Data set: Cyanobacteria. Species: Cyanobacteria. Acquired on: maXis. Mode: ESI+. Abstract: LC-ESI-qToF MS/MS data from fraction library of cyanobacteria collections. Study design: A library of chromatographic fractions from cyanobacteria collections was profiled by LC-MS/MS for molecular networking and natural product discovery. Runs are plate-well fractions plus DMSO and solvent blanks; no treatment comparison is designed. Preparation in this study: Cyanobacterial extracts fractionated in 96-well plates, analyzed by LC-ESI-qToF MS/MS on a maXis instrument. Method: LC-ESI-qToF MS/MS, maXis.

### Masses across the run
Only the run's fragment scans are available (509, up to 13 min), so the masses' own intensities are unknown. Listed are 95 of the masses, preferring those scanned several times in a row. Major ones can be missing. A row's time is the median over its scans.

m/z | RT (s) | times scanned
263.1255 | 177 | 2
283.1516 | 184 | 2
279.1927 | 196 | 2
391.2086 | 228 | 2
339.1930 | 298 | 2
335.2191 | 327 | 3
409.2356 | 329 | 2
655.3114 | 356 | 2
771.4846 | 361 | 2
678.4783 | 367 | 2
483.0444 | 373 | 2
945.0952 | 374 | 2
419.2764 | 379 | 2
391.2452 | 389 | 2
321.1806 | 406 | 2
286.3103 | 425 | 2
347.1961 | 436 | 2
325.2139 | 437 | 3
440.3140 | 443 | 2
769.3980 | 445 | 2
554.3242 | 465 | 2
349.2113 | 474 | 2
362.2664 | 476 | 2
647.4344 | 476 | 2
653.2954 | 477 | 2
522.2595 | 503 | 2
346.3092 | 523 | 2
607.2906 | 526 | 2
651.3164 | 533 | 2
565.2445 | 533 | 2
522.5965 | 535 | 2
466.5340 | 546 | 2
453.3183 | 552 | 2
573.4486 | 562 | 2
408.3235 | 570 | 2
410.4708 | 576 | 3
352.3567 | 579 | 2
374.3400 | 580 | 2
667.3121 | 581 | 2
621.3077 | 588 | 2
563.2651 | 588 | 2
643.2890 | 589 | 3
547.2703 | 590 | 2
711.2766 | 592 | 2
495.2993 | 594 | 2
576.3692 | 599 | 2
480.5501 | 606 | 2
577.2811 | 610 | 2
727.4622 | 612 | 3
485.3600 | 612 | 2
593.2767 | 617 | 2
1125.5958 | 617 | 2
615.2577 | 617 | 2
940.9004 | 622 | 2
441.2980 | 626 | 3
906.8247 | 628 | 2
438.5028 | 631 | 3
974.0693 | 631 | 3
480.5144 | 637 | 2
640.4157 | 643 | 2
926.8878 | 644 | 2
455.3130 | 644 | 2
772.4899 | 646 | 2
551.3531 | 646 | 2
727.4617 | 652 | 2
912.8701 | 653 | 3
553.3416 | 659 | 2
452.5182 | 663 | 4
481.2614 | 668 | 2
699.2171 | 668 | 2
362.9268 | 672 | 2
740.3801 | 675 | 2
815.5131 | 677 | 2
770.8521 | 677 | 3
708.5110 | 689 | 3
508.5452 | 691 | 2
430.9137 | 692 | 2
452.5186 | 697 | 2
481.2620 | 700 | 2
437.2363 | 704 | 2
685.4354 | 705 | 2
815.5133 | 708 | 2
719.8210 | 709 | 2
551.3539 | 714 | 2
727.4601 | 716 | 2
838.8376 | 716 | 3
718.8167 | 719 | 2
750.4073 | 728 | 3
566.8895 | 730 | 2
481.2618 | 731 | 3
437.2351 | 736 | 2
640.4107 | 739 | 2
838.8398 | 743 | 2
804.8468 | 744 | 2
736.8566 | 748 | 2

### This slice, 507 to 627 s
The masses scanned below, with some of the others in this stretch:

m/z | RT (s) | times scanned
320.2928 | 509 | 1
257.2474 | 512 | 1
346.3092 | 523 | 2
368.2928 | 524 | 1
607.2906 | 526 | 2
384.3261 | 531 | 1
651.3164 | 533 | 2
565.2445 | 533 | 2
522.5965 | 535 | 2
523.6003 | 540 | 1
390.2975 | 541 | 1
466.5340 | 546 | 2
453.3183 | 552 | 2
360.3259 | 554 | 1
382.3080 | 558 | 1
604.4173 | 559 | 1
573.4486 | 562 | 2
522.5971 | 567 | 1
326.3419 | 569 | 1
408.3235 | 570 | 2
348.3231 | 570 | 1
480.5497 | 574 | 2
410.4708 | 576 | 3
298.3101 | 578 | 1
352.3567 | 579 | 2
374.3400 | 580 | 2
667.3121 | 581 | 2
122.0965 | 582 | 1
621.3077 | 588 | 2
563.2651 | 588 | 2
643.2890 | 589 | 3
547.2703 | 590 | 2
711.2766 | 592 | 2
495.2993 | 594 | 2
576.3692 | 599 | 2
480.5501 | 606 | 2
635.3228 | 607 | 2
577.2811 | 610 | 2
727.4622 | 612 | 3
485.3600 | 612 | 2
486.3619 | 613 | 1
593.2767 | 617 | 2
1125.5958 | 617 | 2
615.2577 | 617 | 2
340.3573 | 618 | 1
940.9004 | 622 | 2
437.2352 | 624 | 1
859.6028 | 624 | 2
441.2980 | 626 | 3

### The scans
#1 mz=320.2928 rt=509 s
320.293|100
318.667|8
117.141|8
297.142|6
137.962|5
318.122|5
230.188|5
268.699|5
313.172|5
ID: Ion formula probably C19H39NNaO+. Another ion of the same compound would help confirm this.

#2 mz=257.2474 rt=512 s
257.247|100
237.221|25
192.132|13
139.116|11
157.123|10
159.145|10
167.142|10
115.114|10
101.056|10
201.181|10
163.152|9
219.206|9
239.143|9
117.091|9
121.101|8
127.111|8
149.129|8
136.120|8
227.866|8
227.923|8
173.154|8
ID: Ion formula C16H33O2+; adduct and structure open.

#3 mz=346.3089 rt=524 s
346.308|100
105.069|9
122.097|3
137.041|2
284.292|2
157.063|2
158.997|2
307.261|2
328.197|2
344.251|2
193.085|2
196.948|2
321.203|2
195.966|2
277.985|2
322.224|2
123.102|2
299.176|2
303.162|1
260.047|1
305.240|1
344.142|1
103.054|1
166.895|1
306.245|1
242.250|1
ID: [M+H]+ of C23H39NO; probably N-(2-phenylethyl)pentadecanamide, CCCCCCCCCCCCCCC(=O)NCCc1ccccc1 or a near isomer.

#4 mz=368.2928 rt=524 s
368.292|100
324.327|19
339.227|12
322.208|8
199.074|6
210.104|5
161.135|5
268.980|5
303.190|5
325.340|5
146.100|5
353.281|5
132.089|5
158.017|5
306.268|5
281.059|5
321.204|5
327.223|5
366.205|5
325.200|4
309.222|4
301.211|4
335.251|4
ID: Appears at about the same time as scan 3, and together they fit one molecule, C23H39NO, as [M+H]+ there and [M+Na]+ here. That would make the ion C23H39NNaO+.

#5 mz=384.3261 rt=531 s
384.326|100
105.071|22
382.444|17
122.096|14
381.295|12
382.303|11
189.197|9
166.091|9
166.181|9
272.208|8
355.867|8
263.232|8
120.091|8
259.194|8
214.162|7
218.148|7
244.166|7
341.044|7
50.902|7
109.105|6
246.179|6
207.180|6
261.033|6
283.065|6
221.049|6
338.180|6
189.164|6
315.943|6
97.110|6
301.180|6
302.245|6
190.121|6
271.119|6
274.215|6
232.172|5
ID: Ion formula probably C26H42NO+.

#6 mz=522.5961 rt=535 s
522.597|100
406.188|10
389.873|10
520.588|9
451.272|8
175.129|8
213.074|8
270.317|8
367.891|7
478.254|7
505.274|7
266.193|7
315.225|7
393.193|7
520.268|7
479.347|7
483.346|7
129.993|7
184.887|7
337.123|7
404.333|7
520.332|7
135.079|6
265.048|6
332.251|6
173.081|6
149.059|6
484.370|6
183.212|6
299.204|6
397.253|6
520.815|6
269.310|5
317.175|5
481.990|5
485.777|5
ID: Ion formula probably C36H76N+.

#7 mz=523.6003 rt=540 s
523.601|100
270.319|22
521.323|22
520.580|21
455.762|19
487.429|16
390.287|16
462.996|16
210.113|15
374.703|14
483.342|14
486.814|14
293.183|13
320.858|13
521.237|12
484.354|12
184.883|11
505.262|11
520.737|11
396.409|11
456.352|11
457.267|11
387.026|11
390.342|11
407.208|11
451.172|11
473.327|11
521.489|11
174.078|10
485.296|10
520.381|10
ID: Ion formula probably C36H76N+. The selected precursor is its M+1 isotope peak.

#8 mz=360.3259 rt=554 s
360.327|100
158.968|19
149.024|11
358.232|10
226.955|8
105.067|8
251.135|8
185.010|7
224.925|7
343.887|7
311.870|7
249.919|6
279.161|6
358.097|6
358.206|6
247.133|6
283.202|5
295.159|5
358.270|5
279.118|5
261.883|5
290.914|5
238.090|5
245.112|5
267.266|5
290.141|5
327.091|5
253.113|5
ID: Ion formula probably C24H42NO+. This scan alone may not settle the call.

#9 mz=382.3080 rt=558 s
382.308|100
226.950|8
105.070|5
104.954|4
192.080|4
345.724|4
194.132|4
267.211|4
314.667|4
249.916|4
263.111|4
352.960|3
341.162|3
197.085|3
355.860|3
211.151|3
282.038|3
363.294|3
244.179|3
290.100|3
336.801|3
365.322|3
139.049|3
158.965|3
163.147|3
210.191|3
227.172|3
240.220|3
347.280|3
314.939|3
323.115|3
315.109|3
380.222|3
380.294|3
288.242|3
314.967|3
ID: Ion formula probably C24H41NNaO+. Another ion of the same compound would help confirm this.

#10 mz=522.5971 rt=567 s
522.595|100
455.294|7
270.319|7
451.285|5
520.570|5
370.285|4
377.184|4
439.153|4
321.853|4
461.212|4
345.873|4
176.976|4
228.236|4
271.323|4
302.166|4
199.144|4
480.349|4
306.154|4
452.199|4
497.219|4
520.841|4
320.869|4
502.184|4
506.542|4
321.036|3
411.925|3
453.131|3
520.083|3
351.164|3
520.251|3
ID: Ion formula probably C36H76N+. This scan alone may not settle the call.

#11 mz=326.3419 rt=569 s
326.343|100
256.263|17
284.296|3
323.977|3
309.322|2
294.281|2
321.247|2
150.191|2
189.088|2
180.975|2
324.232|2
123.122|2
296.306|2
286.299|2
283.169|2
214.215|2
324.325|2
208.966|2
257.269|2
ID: [M+H]+ of C21H43NO; a weak lead is amylamine-C16:0, CCCCCCCCCCCCCCCC(=O)NCCCCC or something close to it. This scan alone may not settle the call. Confidence 0.63.
Possible structures for C21H43NO [M+H]+ (probability): amylamine-C16:0, CCCCCCCCCCCCCCCC(=O)NCCCCC, p=0.13 | N-dodecylnonanamide, CCCCCCCCCCCCNC(=O)CCCCCCCC, p=0.06 | other, p=0.81
Assigned peaks: m/z 214.215 C13H28NO+ | m/z 256.263 C16H34NO+ loss of C5H10 | m/z 284.296 C18H38NO+ loss of C3H6 | m/z 326.343 C21H44NO+ precursor

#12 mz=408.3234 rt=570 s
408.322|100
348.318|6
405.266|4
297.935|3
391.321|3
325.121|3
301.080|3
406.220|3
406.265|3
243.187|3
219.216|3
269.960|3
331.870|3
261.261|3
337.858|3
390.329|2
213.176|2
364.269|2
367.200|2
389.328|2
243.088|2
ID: Ion formula probably C26H43NNaO+. Another ion of the same compound would help confirm this.

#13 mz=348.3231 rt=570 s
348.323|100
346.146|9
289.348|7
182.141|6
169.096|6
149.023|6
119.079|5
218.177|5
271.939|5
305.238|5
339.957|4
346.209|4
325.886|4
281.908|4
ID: Elutes with scan 11, and together they fit one molecule, C21H43NO, as [M+H]+ there and [M+Na]+ here. The ion is then C21H43NNaO+.

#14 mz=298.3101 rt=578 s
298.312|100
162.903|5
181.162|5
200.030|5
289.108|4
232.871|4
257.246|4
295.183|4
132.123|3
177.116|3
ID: Ion formula probably C19H40NO+.

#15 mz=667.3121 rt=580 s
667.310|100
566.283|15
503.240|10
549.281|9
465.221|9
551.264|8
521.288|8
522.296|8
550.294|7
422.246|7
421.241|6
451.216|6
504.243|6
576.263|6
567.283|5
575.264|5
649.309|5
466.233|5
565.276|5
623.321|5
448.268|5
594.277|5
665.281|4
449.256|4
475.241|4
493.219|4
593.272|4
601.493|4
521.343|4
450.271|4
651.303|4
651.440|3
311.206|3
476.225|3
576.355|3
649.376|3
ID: Ion C38H43N4O7+, likely [M+H]+ of C38H42N4O7; structure open. This scan alone may not settle the call. Confidence 0.77.
Possible structures for C38H42N4O7 [M+H]+ (probability): C=Cc1c(C)c2cc3nc(c4c5nc(cc6[nH]c(cc1[nH]2)c(C)c6CC)C(C)=C5C(=O)OC4(O)C(=O)OCC)C(CCC(=O)OCC)C3C, p=0.32 | COC(=O)CCC1=C(C)C2=NC1=CC1=NC(=Cc3[nH]c(c(=C(C)O)c3C)=CC3=NC(=C2)C(CCC(=O)OC)=C3C)C(C)=C1CCC(=O)OC, p=0.04 | CCOC(=O)CC(O)=c1c(C)c2[nH]c1=CC1=NC(=CC3=NC(=CC4=NC(=C2)C(C)=C4CCC(=O)OC)C(CCC(=O)OC)=C3C)C(C)=C1C, p=0.03 | other, p=0.61
Assigned peaks: m/z 450.271 C27H36N3O3+ | m/z 476.225 C32H30NO3+ | m/z 551.264 C33H35N4O4+ | m/z 575.264 C35H35N4O4+ loss of C3H8O3 | m/z 593.272 C35H37N4O5+ loss of C3H6O2 | m/z 623.321 C37H43N4O5+ loss of CO2 | m/z 649.309 C38H41N4O6+ loss of H2O | m/z 667.310 C38H43N4O7+ precursor

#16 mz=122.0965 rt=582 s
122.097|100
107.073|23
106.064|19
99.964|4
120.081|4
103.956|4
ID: [M+H]+ of C8H11N; a weak lead is N,N-Dimethylaniline, CN(C)c1ccccc1 or something close to it. Confidence 0.58.
Possible structures for C8H11N [M+H]+ (probability): N,N-Dimethylaniline, CN(C)c1ccccc1, p=0.29 | 2,4,6-Trimethylpyridine, Cc1cc(C)nc(C)c1, p=0.05 | other, p=0.66
Assigned peaks: m/z 106.064 C7H8N+ loss of CH4 | m/z 122.097 C8H12N+ precursor

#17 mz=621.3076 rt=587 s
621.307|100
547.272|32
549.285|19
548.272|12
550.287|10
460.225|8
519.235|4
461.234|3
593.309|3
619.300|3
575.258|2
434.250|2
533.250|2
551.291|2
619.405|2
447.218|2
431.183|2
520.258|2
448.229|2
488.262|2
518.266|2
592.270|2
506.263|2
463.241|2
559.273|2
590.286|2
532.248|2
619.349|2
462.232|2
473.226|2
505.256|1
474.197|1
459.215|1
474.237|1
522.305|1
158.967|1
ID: Ion formula probably C37H41N4O5+. Confidence 0.51.
Assigned peaks: m/z 434.250 C31H32NO+ | m/z 448.229 C31H30NO2+ | m/z 473.226 C32H29N2O2+ | m/z 488.262 C34H34NO2+ | m/z 505.256 C32H33N4O2+ | m/z 519.235 C32H31N4O3+ | m/z 520.258 C33H34N3O3+ | m/z 522.305 C35H40NO3+ loss of C2HN3O2 | m/z 532.248 C35H34NO4+ loss of C2H7N3O | m/z 533.250 C33H33N4O3+ loss of C4H8O2 | m/z 547.272 C34H35N4O3+ loss of C3H6O2 | m/z 549.285 C34H37N4O3+ loss of C3H4O2 | m/z 559.273 C35H35N4O3+ loss of C2H6O2 | m/z 575.258 C36H35N2O5+ loss of CH6N2 | m/z 593.309 C36H41N4O4+ loss of CO | m/z 621.307 C37H41N4O5+ precursor

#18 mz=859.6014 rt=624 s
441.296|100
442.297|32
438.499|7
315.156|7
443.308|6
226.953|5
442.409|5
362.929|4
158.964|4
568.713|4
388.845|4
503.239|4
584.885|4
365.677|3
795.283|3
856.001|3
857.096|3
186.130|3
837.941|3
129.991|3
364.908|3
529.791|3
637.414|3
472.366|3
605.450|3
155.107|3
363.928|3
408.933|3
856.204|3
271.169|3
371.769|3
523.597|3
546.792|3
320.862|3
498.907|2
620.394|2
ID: Ion formula C52H84NaO8+; adduct and structure open. Confidence 0.98.
Assigned peaks: m/z 443.308 C26H44NaO4+

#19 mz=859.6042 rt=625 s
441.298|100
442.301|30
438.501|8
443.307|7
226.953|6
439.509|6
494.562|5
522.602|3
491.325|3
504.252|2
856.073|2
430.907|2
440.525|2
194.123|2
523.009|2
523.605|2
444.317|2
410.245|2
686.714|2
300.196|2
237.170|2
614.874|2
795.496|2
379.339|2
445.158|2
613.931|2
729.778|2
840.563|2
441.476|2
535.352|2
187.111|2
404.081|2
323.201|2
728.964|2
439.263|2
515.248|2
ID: Ion formula C52H84NaO8+; adduct and structure open. Confidence 0.98. Likely class: Benzene and substituted derivatives.

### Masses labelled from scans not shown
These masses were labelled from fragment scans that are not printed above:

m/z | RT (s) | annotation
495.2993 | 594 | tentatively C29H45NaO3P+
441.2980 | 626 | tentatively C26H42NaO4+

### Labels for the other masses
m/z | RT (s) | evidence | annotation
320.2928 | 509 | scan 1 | tentatively C19H39NNaO+
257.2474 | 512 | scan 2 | probably C16H33O2+
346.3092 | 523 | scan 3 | likely N-(2-phenylethyl)pentadecanamide or an isomer, C23H39NO [M+H]+
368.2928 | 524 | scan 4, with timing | probably [M+Na]+ of the molecule that gives 346.3092 (likely N-(2-phenylethyl)pentadecanamide or an isomer)
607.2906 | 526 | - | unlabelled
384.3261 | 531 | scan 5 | tentatively C26H42NO+
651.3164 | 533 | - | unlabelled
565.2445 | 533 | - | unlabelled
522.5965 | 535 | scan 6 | tentatively C36H76N+
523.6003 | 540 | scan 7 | perhaps an isotope peak of C36H76N+
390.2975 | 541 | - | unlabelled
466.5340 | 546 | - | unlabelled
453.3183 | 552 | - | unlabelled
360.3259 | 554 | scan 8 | tentatively C24H42NO+
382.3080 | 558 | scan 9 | tentatively C24H41NNaO+
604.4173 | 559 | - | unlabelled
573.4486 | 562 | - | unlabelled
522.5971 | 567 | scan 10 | tentatively C36H76N+
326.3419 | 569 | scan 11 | tentatively amylamine-C16:0 or an isomer, C21H43NO [M+H]+, usually a lab contaminant
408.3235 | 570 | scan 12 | tentatively C26H43NNaO+
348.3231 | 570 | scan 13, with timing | probably [M+Na]+ of the molecule that gives 326.3419 (tentatively amylamine-C16:0 or an isomer), usually a lab contaminant
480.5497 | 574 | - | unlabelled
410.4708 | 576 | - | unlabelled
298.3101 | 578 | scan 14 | tentatively C19H40NO+
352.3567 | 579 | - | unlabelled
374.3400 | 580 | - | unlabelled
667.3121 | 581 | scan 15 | probably C38H42N4O7 [M+H]+
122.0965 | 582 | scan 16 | tentatively N,N-Dimethylaniline or an isomer, C8H11N [M+H]+, usually a lab contaminant
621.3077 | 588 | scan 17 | tentatively C37H41N4O5+
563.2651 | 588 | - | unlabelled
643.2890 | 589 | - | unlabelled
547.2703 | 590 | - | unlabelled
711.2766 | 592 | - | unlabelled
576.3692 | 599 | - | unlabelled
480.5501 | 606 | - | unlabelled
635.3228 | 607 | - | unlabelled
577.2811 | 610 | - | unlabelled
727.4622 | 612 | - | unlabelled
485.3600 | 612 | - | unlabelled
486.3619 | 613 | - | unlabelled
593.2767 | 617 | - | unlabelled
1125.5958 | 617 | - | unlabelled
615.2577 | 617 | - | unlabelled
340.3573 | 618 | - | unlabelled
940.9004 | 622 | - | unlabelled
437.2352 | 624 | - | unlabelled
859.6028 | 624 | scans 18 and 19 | C52H84NaO8+

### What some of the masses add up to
- At 523 s, 2 masses probably come from one molecule, likely N-(2-phenylethyl)pentadecanamide or an isomer (C23H39NO): 346.3092 [M+H]+ and 368.2928 [M+Na]+.
- At 569 s, 2 masses probably come from one molecule, tentatively amylamine-C16:0 or an isomer (C21H43NO), usually a lab contaminant: 326.3419 [M+H]+ and 348.3231 [M+Na]+.